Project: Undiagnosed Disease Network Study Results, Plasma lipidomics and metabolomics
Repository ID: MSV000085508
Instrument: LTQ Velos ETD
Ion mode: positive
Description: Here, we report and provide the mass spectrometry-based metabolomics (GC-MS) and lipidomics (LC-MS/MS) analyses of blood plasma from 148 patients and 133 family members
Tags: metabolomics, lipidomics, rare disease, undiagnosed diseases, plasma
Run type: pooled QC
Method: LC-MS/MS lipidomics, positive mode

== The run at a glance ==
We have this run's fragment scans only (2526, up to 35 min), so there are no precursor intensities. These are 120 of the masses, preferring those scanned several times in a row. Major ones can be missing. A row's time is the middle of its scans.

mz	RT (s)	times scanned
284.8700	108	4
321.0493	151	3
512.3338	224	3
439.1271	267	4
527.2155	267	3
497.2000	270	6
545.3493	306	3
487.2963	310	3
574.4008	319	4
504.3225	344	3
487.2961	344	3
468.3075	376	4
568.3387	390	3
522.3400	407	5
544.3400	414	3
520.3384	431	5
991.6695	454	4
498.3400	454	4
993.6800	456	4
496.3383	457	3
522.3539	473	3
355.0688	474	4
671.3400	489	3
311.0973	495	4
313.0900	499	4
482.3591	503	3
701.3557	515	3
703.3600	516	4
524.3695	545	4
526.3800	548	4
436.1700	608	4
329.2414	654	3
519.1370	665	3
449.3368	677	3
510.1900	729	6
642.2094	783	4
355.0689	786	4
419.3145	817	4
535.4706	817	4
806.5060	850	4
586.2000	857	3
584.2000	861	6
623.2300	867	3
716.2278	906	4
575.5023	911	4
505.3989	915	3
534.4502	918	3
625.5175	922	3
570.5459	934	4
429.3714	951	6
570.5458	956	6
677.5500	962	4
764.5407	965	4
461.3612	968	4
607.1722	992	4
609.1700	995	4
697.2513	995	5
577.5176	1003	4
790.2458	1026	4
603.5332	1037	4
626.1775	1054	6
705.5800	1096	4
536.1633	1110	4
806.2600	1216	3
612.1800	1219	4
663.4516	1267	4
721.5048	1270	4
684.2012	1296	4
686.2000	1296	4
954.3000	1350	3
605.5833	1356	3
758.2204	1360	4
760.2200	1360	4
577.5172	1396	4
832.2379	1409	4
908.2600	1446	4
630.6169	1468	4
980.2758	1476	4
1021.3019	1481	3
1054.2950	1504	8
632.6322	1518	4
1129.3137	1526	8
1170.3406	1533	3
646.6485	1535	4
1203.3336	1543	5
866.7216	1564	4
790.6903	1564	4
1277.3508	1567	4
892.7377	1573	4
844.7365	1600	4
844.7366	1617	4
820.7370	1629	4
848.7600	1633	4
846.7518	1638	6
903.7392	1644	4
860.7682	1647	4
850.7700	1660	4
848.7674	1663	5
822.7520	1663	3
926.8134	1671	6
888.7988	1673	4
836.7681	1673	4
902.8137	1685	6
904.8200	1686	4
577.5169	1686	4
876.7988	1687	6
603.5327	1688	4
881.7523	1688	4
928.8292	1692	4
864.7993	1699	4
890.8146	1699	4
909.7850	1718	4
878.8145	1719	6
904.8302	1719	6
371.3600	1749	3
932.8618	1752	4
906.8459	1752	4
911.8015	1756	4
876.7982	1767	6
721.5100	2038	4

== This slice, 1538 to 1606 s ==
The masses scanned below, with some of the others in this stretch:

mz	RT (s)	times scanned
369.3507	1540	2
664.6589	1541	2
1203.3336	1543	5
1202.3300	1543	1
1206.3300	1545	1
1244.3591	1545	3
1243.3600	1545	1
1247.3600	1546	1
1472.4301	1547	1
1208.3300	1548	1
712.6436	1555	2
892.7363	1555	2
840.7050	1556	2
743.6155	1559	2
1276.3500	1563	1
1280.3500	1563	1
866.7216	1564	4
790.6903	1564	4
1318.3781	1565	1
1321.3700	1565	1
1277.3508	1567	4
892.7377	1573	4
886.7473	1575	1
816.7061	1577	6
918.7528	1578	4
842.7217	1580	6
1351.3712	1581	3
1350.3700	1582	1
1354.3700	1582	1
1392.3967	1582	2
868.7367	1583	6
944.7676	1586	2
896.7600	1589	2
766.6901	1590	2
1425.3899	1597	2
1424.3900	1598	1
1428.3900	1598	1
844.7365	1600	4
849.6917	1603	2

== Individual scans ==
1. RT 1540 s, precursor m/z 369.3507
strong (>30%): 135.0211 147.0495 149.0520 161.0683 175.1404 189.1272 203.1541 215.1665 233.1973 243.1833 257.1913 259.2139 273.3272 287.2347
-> Ion formula C27H45+; adduct and structure open. This scan alone may not settle the call. Much of the strong signal is not assigned to this ion.

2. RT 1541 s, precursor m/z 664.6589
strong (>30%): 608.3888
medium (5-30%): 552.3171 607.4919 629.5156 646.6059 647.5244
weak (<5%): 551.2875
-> Best ion formula, uncertain: C43H86NO3+. This scan alone may not settle the call. Much of the strong signal is not assigned to this ion.

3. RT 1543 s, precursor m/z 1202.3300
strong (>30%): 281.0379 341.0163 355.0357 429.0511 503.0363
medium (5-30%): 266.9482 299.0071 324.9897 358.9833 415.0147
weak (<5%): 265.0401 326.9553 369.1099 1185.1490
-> Likely siloxane background ion. This scan alone may not settle the call. Confidence 0.93.

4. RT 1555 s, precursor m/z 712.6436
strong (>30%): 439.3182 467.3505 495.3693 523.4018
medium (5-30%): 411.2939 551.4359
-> Ion formula C43H86NO6+; adduct and structure open. This scan alone may not settle the call. Much of the strong signal is not assigned to this ion.

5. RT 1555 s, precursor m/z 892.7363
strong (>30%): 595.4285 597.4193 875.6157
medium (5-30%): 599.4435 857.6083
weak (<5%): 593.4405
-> Best ion formula, uncertain: C57H98NO6+. This scan alone may not settle the call. Much of the strong signal is not assigned to this ion.

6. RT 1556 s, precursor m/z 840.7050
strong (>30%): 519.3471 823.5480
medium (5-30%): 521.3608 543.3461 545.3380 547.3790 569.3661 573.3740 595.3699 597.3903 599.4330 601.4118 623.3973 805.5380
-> Best ion formula, uncertain: C53H94NO6+. This scan alone may not settle the call. Much of the strong signal is not assigned to this ion.

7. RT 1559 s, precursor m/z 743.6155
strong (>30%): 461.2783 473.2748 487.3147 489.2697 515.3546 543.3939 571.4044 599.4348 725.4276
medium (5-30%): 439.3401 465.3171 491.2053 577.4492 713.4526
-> Best ion formula, uncertain: C45H84NaO6+. This scan alone may not settle the call. Much of the strong signal is not assigned to this ion.

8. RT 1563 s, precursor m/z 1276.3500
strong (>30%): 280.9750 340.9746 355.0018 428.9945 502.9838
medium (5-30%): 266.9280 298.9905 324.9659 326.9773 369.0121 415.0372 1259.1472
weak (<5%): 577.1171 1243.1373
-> Likely siloxane background ion. This scan alone may not settle the call. Confidence 0.93.

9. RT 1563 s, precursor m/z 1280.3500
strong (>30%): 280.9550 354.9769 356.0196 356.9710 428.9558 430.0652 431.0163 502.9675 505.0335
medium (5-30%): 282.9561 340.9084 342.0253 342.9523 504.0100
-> Likely siloxane background ion. This scan alone may not settle the call. Confidence 0.93.

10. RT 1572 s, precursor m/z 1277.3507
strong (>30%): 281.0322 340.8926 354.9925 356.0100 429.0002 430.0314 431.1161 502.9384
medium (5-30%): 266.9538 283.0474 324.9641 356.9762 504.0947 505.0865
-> Likely siloxane background ion. This scan alone may not settle the call. Confidence 0.93.

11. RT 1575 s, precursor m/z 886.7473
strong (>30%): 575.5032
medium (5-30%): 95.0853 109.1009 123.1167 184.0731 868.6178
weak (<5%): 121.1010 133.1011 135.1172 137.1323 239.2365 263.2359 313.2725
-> Likely formula C55H96O7 ([M+NH4]+, ion C55H100NO7+). Confidence 0.89.
Annotated peaks:
- 95.0853 C7H11+
- 109.1009 C8H13+
- 121.1010 C9H13+
- 123.1167 C9H15+
- 135.1172 C10H15+
- 263.2359 C18H31O+
- 313.2725 C19H37O3+
- 575.5032 C37H67O4+

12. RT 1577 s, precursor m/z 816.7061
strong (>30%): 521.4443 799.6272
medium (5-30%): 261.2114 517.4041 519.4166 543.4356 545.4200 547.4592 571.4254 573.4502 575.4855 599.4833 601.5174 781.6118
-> Best ion formula, uncertain: C51H94NO6+.

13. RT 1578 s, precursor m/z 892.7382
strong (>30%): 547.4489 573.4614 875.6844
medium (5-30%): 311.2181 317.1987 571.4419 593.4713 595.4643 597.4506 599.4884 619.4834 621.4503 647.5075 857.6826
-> Ion formula C57H98NO6+; adduct and structure open. This scan alone may not settle the call.

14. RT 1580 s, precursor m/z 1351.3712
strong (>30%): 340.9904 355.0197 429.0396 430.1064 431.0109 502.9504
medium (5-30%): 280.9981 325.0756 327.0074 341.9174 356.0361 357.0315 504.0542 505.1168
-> Likely siloxane background ion. This scan alone may not settle the call. Confidence 0.93.

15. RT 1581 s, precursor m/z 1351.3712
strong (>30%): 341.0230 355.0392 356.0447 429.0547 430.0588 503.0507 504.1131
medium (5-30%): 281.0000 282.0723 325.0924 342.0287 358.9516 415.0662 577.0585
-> Likely siloxane background ion. This scan alone may not settle the call. Confidence 0.93.

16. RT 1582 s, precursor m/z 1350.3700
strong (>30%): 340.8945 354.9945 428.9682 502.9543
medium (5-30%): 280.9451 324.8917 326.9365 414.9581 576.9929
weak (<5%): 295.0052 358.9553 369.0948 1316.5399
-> Likely siloxane background ion. This scan alone may not settle the call. Confidence 0.93.

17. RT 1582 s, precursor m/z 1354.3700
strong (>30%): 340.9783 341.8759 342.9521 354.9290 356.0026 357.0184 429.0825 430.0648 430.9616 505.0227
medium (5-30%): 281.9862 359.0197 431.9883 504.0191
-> Likely siloxane background ion. This scan alone may not settle the call. Confidence 0.93.

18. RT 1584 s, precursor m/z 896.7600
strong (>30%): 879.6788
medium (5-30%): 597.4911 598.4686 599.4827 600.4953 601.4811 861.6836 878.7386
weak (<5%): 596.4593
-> Ion formula C57H100NO6+; adduct and structure open. The selected precursor is its M+2 isotope peak.

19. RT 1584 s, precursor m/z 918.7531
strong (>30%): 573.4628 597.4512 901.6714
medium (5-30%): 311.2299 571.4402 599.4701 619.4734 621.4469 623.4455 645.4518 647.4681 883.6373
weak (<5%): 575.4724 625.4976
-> Ion formula C59H100NO6+; adduct and structure open. This scan alone may not settle the call.

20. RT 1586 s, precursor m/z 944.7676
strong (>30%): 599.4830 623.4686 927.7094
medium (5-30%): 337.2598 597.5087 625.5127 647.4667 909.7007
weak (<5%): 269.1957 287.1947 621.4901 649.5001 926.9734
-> Best ion formula, uncertain: C61H102NO6+.
Annotated peaks:
- 337.2598 C20H35NO3+•
- 597.5087 C36H69O6+
- 599.4830 C42H63O2+
- 623.4686 C40H63O5+
- 647.4667 C42H63O5+

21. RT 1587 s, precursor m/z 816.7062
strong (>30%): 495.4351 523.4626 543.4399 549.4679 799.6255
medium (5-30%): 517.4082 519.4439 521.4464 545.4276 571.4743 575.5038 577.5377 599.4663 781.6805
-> Best ion formula, uncertain: C51H94NO6+. Much of the strong signal is not assigned to this ion.

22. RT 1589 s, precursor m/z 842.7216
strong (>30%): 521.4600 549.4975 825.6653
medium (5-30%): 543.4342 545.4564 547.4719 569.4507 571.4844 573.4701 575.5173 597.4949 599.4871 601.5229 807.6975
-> Best ion formula, uncertain: C53H96NO6+.

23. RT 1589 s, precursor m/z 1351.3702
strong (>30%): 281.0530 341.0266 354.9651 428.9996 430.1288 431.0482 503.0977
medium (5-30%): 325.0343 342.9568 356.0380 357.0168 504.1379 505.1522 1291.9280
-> Likely siloxane background ion. This scan alone may not settle the call. Confidence 0.93.

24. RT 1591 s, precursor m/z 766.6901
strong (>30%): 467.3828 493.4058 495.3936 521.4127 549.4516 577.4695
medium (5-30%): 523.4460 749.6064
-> Best ion formula, uncertain: C47H92NO6+. Much of the strong signal is not assigned to this ion.

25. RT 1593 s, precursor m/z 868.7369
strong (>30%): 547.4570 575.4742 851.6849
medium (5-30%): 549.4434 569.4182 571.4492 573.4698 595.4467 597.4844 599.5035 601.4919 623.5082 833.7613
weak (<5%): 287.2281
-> Ion formula C55H98NO6+; adduct and structure open. Much of the strong signal is not assigned to this ion.

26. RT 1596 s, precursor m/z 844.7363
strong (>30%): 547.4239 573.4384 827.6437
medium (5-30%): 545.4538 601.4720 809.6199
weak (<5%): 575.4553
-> Best ion formula, uncertain: C53H98NO6+. Confidence 0.85.
Annotated peaks:
- 547.4239 C33H57NO5+•
- 573.4384 C35H59NO5+•

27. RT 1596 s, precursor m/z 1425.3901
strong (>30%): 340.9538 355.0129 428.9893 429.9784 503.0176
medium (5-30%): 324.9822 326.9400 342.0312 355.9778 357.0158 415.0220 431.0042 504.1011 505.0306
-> Likely siloxane background ion. This scan alone may not settle the call. Confidence 0.93.

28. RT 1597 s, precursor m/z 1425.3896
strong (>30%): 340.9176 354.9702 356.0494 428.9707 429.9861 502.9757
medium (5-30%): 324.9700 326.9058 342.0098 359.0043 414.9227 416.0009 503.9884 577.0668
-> Likely siloxane background ion. This scan alone may not settle the call. Confidence 0.93.

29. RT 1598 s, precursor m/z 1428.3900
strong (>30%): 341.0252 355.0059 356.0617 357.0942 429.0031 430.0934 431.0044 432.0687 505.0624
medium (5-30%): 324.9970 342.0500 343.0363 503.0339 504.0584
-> Likely siloxane background ion. This scan alone may not settle the call. Confidence 0.93.

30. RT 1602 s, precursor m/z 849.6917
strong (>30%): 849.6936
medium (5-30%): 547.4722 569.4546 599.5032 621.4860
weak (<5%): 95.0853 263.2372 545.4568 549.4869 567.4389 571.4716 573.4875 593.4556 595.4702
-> Best ion formula, uncertain: C53H94NaO6+.
Annotated peaks:
- 95.0853 C7H11+
- 263.2372 C18H31O+
- 545.4568 C35H61O4+
- 547.4722 C35H63O4+
- 549.4869 C35H65O4+
- 571.4716 C37H63O4+
- 573.4875 C37H65O4+
- 593.4556 C37H62NaO4+
- 599.5032 C39H67O4+
- 621.4860 C39H66NaO4+
- 849.6936 C53H94NaO6+ (precursor)

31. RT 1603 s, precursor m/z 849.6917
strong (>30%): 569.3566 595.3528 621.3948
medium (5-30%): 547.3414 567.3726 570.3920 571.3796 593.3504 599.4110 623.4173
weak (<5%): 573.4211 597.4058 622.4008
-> Ion formula C53H94NaO6+; adduct and structure open. This scan alone may not settle the call. Much of the strong signal is not assigned to this ion.

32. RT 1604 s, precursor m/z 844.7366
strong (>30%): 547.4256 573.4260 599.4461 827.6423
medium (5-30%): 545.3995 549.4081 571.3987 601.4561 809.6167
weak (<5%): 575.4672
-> Ion formula C53H98NO6+; adduct and structure open. This scan alone may not settle the call. Much of the strong signal is not assigned to this ion.

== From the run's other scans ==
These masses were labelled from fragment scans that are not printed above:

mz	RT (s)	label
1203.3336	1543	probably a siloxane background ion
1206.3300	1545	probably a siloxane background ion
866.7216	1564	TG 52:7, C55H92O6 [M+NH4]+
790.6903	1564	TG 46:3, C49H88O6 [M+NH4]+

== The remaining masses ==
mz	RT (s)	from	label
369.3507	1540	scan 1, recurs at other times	probably C27H45+ (the spectrum may be mixed) (perhaps background, or a peak's tail)
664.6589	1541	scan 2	tentatively C43H86NO3+ (the spectrum may be mixed)
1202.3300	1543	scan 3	probably a siloxane background ion
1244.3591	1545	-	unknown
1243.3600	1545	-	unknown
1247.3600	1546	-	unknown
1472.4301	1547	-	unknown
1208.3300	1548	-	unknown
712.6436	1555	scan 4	probably C43H86NO6+ (the spectrum may be mixed)
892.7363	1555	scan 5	tentatively C57H98NO6+ (the spectrum may be mixed)
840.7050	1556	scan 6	tentatively C53H94NO6+ (the spectrum may be mixed)
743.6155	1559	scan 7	tentatively C45H84NaO6+ (the spectrum may be mixed)
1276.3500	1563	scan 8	probably a siloxane background ion
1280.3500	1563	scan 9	probably a siloxane background ion
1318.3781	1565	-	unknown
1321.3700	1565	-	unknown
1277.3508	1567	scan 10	probably a siloxane background ion
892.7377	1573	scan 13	probably C57H98NO6+
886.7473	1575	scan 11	probably C55H96O7 [M+NH4]+
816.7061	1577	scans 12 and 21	tentatively C51H94NO6+
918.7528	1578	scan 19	probably C59H100NO6+
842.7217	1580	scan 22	tentatively C53H96NO6+
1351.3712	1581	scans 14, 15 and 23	probably a siloxane background ion
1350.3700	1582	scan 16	probably a siloxane background ion
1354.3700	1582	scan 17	probably a siloxane background ion
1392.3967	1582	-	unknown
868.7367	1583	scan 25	probably C55H98NO6+ (the spectrum may be mixed)
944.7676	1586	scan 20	tentatively C61H102NO6+
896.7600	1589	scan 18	perhaps an isotope peak of C57H100NO6+
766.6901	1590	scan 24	tentatively C47H92NO6+ (the spectrum may be mixed)
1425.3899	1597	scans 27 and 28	probably a siloxane background ion
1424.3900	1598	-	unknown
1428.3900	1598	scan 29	probably a siloxane background ion
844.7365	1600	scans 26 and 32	tentatively C53H98NO6+
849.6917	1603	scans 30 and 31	tentatively C53H94NaO6+